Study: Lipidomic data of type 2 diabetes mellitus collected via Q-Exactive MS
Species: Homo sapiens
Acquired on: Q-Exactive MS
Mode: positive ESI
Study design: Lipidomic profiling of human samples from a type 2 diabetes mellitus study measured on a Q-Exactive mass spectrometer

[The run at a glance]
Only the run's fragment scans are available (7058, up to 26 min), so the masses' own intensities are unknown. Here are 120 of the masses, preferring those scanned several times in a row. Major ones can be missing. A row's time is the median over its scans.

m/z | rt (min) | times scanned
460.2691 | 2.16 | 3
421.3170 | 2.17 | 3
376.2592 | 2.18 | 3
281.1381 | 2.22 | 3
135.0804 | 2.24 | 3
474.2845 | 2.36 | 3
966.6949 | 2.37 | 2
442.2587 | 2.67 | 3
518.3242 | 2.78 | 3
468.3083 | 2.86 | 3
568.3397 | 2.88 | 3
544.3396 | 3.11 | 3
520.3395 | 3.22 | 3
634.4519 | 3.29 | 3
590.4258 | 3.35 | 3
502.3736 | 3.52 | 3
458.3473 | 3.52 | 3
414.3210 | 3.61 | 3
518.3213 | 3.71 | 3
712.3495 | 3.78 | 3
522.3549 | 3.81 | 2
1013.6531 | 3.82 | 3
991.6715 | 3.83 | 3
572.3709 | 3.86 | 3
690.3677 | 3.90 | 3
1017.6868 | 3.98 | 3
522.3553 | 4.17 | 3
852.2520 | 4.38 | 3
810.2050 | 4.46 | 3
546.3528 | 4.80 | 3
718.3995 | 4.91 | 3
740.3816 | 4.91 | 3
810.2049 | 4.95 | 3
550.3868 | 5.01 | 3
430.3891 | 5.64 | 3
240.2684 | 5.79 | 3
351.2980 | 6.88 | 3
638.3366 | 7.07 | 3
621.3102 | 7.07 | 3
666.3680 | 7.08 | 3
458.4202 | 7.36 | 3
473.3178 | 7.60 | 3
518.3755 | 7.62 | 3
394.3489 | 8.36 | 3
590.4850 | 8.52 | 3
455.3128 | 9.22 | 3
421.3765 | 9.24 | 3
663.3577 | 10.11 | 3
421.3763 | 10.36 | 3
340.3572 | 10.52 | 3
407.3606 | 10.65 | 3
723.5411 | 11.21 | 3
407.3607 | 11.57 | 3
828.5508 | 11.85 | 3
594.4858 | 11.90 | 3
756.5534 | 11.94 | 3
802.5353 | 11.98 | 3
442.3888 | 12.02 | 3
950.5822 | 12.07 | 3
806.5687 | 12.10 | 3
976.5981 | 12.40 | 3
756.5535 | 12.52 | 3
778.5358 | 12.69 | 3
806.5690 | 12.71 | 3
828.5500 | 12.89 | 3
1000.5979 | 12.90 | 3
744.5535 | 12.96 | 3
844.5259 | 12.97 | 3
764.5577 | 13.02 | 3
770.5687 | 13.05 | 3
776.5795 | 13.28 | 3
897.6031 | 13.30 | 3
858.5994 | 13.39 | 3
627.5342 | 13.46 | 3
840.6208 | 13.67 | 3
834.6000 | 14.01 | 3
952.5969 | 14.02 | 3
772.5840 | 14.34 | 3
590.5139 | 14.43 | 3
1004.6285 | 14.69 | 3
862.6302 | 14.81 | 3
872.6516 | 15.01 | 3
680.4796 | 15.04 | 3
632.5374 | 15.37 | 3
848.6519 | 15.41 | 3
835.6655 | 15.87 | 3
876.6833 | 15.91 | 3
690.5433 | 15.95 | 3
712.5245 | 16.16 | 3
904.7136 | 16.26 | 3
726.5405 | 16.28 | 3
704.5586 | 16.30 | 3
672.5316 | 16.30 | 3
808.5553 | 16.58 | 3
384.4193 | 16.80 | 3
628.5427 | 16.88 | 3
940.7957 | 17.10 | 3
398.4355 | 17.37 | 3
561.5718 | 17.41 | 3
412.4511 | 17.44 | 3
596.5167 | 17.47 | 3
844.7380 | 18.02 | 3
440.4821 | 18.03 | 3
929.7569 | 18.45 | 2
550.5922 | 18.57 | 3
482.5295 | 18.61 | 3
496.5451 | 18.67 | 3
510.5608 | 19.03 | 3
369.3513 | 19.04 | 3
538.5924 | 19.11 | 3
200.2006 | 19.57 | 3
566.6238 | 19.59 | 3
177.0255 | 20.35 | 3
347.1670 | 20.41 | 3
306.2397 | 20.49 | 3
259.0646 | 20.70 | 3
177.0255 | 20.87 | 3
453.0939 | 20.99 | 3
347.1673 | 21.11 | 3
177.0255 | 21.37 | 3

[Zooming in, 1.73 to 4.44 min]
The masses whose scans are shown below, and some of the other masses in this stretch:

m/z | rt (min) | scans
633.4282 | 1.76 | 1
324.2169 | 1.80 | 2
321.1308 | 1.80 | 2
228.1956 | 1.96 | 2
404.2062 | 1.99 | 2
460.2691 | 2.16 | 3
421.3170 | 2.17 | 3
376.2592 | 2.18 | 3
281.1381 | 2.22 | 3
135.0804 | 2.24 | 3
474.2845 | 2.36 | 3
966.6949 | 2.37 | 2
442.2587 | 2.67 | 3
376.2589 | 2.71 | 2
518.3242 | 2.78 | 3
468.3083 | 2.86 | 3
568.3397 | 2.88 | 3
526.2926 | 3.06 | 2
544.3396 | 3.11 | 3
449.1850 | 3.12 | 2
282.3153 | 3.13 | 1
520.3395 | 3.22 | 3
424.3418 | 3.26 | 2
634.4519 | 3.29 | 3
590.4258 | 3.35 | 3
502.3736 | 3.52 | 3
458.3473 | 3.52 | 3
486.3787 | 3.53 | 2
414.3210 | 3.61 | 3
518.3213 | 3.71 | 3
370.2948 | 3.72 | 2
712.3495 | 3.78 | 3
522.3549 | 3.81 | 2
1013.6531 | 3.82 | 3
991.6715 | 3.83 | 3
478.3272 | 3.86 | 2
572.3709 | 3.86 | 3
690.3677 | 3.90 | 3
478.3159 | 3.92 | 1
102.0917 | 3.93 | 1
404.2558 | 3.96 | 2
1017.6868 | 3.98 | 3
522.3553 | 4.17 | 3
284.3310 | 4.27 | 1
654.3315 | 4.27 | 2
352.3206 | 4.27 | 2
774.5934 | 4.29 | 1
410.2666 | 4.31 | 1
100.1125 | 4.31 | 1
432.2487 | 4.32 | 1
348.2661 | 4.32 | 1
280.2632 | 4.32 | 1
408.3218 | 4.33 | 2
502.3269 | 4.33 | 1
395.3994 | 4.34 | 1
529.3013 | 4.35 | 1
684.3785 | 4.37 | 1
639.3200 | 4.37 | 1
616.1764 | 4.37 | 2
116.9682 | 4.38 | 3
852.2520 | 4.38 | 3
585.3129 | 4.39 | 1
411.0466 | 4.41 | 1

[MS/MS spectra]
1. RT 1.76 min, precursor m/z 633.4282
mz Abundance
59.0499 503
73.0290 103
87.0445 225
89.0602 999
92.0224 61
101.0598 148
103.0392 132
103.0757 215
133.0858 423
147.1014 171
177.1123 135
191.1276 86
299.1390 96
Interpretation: Low-mass fragments fit 133.0858 C6H13O3+, 103.0757 C5H11O2+, 103.0392 C4H7O3+, 101.0598 C5H9O2+, 89.0602 C4H9O2+, 87.0445 C4H7O2+, 73.0290 C3H5O2+. Possible markers: 133.0858 (polyethylene glycol unit), 89.0602 (polyethylene glycol unit).

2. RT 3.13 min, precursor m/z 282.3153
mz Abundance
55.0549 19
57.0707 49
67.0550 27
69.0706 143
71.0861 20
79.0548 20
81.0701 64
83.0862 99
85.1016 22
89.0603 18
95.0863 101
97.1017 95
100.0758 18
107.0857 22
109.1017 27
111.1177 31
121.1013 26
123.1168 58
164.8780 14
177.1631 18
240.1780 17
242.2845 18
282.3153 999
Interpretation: C19H40N+; most likely C19H39N as [M+H]+. No structure assigned. Confidence 0.89.
Peaks: m/z 55.0549 C4H7+ | m/z 57.0707 C4H9+ | m/z 67.0550 C5H7+ | m/z 69.0706 C5H9+ | m/z 71.0861 C5H11+ | m/z 81.0701 C6H9+ | m/z 83.0862 C6H11+ loss of C13H29N | m/z 85.1016 C6H13+ loss of C13H27N | m/z 95.0863 C7H11+ | m/z 97.1017 C7H13+ loss of C12H27N | m/z 109.1017 C8H13+ | m/z 111.1177 C8H15+ loss of C11H25N | m/z 123.1168 C9H15+ | m/z 242.2845 C16H36N+ loss of C3H4 | m/z 282.3153 C19H40N+ precursor

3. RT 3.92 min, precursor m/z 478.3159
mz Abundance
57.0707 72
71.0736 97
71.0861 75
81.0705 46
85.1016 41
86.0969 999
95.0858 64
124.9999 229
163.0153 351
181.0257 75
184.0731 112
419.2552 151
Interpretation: Ion formula probably C27H44NO6+. The call may need more than this one scan. Confidence 0.70.
Peaks: m/z 57.0707 C4H9+ | m/z 71.0861 C5H11+ | m/z 81.0705 C6H9+ | m/z 85.1016 C6H13+ | m/z 86.0969 C5H12N+ | m/z 95.0858 C7H11+

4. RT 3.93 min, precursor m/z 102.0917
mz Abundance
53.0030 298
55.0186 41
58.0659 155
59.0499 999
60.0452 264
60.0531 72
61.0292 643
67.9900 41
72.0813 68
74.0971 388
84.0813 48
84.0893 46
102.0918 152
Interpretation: Ion formula probably C5H12NO+. Confidence 0.90.
Peaks: m/z 55.0186 C3H3O+ | m/z 58.0659 C3H8N+ loss of C2H4O | m/z 59.0499 C3H7O+ loss of C2H5N | m/z 60.0452 C2H6NO+ loss of C3H6 | m/z 72.0813 C4H10N+ loss of CH2O | m/z 74.0971 C4H12N+ loss of CO | m/z 84.0813 C5H10N+ loss of H2O | m/z 102.0918 C5H12NO+ precursor

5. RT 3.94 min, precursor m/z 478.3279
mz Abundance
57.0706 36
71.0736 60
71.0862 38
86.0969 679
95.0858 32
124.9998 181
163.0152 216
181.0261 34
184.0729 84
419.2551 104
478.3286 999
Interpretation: Likely the lipid LPC 16:0 (C24H50NO7P, [M+H-H2O]+). Confidence 0.82.
Peaks: m/z 57.0706 C4H9+ | m/z 71.0862 C5H11+ | m/z 86.0969 C5H12N+ | m/z 95.0858 C7H11+ | m/z 124.9998 C2H6O4P+ | m/z 163.0152 C5H8O4P+ | m/z 181.0261 C5H10O5P+ | m/z 184.0729 C5H15NO4P+ | m/z 478.3286 C24H49NO6P+ precursor

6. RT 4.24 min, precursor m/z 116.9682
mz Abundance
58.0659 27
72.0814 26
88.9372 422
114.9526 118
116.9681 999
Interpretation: Reads as inorganic or metal-containing ion. Confidence 0.80.

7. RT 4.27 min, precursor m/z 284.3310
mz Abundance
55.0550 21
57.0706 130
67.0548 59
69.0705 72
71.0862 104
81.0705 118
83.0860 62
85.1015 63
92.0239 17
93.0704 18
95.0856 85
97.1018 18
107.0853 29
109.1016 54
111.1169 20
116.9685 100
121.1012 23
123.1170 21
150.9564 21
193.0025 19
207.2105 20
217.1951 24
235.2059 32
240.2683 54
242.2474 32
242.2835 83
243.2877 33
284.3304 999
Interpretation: Ion formula C19H42N+; adduct and structure open.

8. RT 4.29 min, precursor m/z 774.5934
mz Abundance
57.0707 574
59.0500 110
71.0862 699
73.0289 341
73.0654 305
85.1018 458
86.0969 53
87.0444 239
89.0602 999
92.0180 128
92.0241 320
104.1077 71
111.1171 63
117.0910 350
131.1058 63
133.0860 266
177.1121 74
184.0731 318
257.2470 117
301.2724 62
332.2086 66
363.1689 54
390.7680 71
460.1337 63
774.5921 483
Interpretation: Low-mass fragments fit 133.0860 C6H13O3+, 117.0910 C6H13O2+, 111.1171 C8H15+, 104.1077 C5H14NO+, 92.0241 C4H2N3+, 89.0602 C4H9O2+, 87.0444 C4H7O2+, 86.0969 C5H12N+, 85.1018 C6H13+, 73.0654 C4H9O+, 73.0289 C3H5O2+, 71.0862 C5H11+. Possible markers: 133.0860 (polyethylene glycol unit), 89.0602 (polyethylene glycol unit).

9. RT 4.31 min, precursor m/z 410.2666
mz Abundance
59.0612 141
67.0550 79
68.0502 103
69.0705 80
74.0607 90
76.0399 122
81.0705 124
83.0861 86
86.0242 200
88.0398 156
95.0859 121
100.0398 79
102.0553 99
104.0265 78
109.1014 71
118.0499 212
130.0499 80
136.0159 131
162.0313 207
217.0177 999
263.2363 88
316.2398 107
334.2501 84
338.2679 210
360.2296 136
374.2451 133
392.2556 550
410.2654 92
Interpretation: Low-mass fragments fit 130.0499 C5H8NO3+, 118.0499 C4H8NO3+, 109.1014 C8H13+, 102.0553 C4H8NO2+, 100.0398 C4H6NO2+, 95.0859 C7H11+, 88.0398 C3H6NO2+, 86.0242 C3H4NO2+, 83.0861 C6H11+, 81.0705 C6H9+, 76.0399 C2H6NO2+, 74.0607 C3H8NO+, 69.0705 C5H9+.

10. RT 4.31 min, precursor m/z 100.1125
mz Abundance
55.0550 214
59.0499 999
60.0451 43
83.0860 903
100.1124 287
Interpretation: Ion formula C6H14N+; adduct and structure open. Confidence 0.97.
Peaks: m/z 55.0550 C4H7+ loss of C2H7N | m/z 83.0860 C6H11+ loss of NH3 | m/z 100.1124 C6H14N+ precursor

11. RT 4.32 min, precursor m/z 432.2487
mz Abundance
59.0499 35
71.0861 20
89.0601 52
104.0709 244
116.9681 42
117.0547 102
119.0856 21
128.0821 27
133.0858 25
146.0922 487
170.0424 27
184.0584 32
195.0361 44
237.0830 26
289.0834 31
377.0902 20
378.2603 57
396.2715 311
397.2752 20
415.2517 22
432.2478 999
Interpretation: Low-mass fragments fit 133.0858 C6H13O3+, 128.0821 C5H10N3O+, 117.0547 C5H9O3+, 104.0709 C4H10NO2+, 89.0601 C4H9O2+.

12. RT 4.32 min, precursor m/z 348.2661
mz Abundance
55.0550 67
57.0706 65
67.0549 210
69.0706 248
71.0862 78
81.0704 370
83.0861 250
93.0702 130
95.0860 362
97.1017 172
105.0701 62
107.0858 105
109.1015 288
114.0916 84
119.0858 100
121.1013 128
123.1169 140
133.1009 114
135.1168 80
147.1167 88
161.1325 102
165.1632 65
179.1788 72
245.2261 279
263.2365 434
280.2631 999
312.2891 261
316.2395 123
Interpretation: Ion formula probably C19H39ClNO2+. Another ion of the same compound would help confirm this. Confidence 0.56.
Peaks: m/z 55.0550 C4H7+ | m/z 57.0706 C4H9+ | m/z 67.0549 C5H7+ | m/z 69.0706 C5H9+ | m/z 71.0862 C5H11+ | m/z 81.0704 C6H9+ | m/z 83.0861 C6H11+ | m/z 93.0702 C7H9+ | m/z 95.0860 C7H11+ | m/z 97.1017 C7H13+ | m/z 105.0701 C8H9+ | m/z 107.0858 C8H11+ | m/z 109.1015 C8H13+ | m/z 114.0916 C6H12NO+ | m/z 119.0858 C9H11+ | m/z 121.1013 C9H13+ | m/z 123.1169 C9H15+ | m/z 133.1009 C10H13+ | m/z 135.1168 C10H15+ | m/z 147.1167 C11H15+ | m/z 161.1325 C12H17+ | m/z 165.1632 C12H21+

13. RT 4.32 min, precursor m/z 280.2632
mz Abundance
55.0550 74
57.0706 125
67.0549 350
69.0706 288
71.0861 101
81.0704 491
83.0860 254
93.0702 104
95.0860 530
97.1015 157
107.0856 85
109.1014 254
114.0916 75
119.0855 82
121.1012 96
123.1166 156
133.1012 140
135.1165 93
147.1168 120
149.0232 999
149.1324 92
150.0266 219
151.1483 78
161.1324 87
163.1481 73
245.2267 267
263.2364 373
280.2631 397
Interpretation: Ion formula C18H34NO+; adduct and structure open. Confidence 0.96.
Peaks: m/z 55.0550 C4H7+ | m/z 57.0706 C4H9+ | m/z 67.0549 C5H7+ | m/z 69.0706 C5H9+ | m/z 71.0861 C5H11+ | m/z 81.0704 C6H9+ loss of C12H25NO | m/z 83.0860 C6H11+ loss of C12H23NO | m/z 93.0702 C7H9+ loss of C11H25NO | m/z 95.0860 C7H11+ loss of C11H23NO | m/z 97.1015 C7H13+ loss of C11H21NO | m/z 107.0856 C8H11+ loss of C10H23NO | m/z 109.1014 C8H13+ loss of C10H21NO | m/z 114.0916 C6H12NO+ loss of C12H22 | m/z 119.0855 C9H11+ | m/z 121.1012 C9H13+ loss of C9H21NO | m/z 123.1166 C9H15+ loss of C9H19NO | m/z 133.1012 C10H13+ | m/z 135.1165 C10H15+ loss of C8H19NO | m/z 147.1168 C11H15+ | m/z 149.1324 C11H17+ loss of C7H17NO | m/z 151.1483 C11H19+ loss of C7H15NO | m/z 163.1481 C12H19+ loss of C6H15NO | m/z 245.2267 C18H29+ loss of H2O + NH3 | m/z 280.2631 C18H34NO+ precursor

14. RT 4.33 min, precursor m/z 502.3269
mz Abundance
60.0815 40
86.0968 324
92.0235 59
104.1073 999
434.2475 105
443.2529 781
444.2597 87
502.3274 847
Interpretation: C24H50NNaO6P+; most likely C24H50NO6P as [M+Na]+. No structure assigned. Confidence 0.97. Class: Glycerophospholipids.
Peaks: m/z 60.0815 C3H10N+ | m/z 86.0968 C5H12N+ | m/z 104.1073 C5H14NO+ | m/z 502.3274 C24H50NNaO6P+ precursor

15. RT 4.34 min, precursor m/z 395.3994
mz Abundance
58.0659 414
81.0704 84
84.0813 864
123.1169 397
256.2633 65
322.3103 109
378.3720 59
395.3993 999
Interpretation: [M+H]+ of C25H50N2O; probably N-(2,2,6,6-tetramethylpiperidin-4-yl)hexadecanamide, CCCCCCCCCCCCCCCC(=O)NC1CC(C)(C)NC(C)(C)C1 or a near isomer. Confidence 0.71. Class: Fatty Acyls.
Peaks: m/z 58.0659 C3H8N+ | m/z 81.0704 C6H9+ | m/z 84.0813 C5H10N+ | m/z 123.1169 C9H15+ | m/z 256.2633 C16H34NO+ loss of C9H17N | m/z 395.3993 C25H51N2O+ precursor

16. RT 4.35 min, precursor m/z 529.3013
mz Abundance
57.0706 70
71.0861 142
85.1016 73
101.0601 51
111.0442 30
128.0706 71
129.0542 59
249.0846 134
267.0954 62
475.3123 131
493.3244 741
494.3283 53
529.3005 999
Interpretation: Ion formula probably C28H41N4O6+. The call may need more than this one scan.

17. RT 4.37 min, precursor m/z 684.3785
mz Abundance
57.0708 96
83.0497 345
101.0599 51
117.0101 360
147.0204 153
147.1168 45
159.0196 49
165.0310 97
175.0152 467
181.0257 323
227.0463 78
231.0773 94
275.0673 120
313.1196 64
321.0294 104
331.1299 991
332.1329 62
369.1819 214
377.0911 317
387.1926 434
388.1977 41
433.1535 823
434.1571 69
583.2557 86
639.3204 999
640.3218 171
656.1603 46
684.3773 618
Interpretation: Low-mass fragments fit 101.0599 C5H9O2+, 83.0497 C5H7O+.

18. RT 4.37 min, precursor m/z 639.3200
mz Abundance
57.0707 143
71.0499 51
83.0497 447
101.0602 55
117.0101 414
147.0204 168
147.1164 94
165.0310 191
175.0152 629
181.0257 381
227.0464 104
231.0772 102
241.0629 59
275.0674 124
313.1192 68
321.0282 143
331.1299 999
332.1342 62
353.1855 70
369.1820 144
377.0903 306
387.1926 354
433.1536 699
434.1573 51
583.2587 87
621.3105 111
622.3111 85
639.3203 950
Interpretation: Mass differences fit H2O to 621.3105. Low-mass fragments fit 101.0602 C5H9O2+, 83.0497 C5H7O+.

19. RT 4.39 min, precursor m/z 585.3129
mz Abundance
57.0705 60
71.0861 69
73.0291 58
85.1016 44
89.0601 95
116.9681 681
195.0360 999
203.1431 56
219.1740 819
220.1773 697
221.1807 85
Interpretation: Low-mass fragments fit 89.0601 C4H9O2+, 73.0291 C3H5O2+, 71.0861 C5H11+.

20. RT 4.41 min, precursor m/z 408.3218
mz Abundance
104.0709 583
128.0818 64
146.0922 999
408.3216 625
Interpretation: C23H42N3O3+; most likely C23H41N3O3 as [M+H]+. No structure assigned. Confidence 0.86.
Peaks: m/z 104.0709 C4H10NO2+ | m/z 128.0818 C5H10N3O+ | m/z 146.0922 C5H12N3O2+ | m/z 408.3216 C23H42N3O3+ precursor
Possible structures for C23H41N3O3 [M+H]+ (probability): CCCCCC=CCC=CCCCCCCCC(=O)NC(=N)N(C)CC(=O)OC (in silico), p=0.20 | not listed, p=0.80

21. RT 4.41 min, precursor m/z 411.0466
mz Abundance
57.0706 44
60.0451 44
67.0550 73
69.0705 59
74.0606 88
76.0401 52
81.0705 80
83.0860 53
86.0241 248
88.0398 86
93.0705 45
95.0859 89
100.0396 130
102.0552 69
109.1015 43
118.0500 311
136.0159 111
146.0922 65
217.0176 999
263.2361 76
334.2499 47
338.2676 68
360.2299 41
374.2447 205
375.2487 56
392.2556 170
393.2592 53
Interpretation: Low-mass fragments fit 118.0500 C4H8NO3+, 102.0552 C4H8NO2+, 100.0396 C4H6NO2+, 95.0859 C7H11+, 88.0398 C3H6NO2+, 86.0241 C3H4NO2+, 83.0860 C6H11+, 81.0705 C6H9+, 74.0606 C3H8NO+, 69.0705 C5H9+.

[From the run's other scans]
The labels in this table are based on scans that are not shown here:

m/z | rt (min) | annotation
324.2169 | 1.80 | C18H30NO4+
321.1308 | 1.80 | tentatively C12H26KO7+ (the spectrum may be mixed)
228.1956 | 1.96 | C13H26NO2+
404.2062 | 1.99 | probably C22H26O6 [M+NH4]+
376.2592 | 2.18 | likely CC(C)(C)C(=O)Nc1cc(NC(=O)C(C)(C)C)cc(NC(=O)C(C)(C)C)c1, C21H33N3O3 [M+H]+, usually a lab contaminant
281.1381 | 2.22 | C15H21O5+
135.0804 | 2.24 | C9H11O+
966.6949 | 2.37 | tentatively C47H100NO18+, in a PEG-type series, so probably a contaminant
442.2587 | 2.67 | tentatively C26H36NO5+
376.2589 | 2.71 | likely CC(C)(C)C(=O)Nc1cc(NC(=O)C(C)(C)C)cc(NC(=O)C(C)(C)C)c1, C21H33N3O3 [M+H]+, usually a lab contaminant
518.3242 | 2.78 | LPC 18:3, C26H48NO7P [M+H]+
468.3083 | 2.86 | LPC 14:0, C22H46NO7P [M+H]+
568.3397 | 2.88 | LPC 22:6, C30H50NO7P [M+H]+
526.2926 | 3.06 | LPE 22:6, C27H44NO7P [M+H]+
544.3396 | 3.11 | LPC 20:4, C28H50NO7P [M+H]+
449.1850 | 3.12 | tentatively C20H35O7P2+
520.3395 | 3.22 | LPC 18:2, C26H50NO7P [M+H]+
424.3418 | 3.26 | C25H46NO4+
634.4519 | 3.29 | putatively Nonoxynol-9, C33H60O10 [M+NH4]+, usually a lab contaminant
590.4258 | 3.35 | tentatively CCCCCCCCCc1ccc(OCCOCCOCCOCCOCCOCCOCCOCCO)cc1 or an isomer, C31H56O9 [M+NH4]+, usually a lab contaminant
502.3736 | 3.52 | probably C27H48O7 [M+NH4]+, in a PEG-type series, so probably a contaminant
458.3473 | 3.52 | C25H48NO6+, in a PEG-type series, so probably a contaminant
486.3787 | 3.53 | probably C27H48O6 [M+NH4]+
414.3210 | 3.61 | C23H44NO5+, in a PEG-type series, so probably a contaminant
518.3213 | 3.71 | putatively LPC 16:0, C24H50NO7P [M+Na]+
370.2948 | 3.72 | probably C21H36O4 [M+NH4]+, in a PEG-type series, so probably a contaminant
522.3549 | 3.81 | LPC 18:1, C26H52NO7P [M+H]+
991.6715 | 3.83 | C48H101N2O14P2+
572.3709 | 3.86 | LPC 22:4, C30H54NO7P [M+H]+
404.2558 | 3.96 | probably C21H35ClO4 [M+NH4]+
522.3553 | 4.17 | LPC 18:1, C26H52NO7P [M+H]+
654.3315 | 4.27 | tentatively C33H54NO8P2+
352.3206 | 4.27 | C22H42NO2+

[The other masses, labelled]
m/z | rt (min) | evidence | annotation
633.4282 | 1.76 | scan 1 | not assigned
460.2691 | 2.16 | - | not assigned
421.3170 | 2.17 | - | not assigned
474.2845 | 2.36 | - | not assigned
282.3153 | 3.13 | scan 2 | probably C19H39N [M+H]+
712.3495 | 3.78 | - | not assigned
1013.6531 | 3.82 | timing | probably [2M+Na]+ of the molecule that gives 478.3272 (likely LPC 16:0)
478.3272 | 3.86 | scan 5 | likely LPC 16:0, C24H50NO7P [M+H-H2O]+
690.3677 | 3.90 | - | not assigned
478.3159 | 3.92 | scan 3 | tentatively C27H44NO6+
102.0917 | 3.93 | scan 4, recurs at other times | tentatively C5H12NO+ (perhaps background, or a peak's tail)
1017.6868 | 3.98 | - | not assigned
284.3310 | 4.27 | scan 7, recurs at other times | probably C19H42N+ (perhaps background, or a peak's tail)
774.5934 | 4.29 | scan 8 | not assigned
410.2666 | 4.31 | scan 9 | not assigned
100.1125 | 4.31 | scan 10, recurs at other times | C6H14N+ (perhaps background, or a peak's tail)
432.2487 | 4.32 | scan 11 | not assigned
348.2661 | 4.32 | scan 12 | tentatively C19H39ClNO2+
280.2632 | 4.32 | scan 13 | C18H34NO+
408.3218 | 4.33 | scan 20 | probably C23H41N3O3 [M+H]+
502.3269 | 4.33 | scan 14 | probably C24H50NO6P [M+Na]+
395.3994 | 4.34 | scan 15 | likely N-(2,2,6,6-tetramethylpiperidin-4-yl)hexadecanamide or an isomer, C25H50N2O [M+H]+, usually a lab contaminant
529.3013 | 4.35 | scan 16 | tentatively C28H41N4O6+
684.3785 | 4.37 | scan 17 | not assigned
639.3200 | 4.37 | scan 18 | not assigned
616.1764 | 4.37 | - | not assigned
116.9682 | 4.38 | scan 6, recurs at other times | probably an inorganic or metal-containing ion (perhaps background, or a peak's tail)
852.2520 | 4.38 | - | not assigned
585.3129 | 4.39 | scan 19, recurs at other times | not assigned (perhaps background, or a peak's tail)
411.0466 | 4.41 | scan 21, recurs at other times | not assigned (perhaps background, or a peak's tail)

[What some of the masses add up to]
- At 3.86 min, 2 masses probably come from one molecule, likely LPC 16:0 (C24H50NO7P): 478.3272 [M+H-H2O]+ and 1013.6531 [2M+Na]+.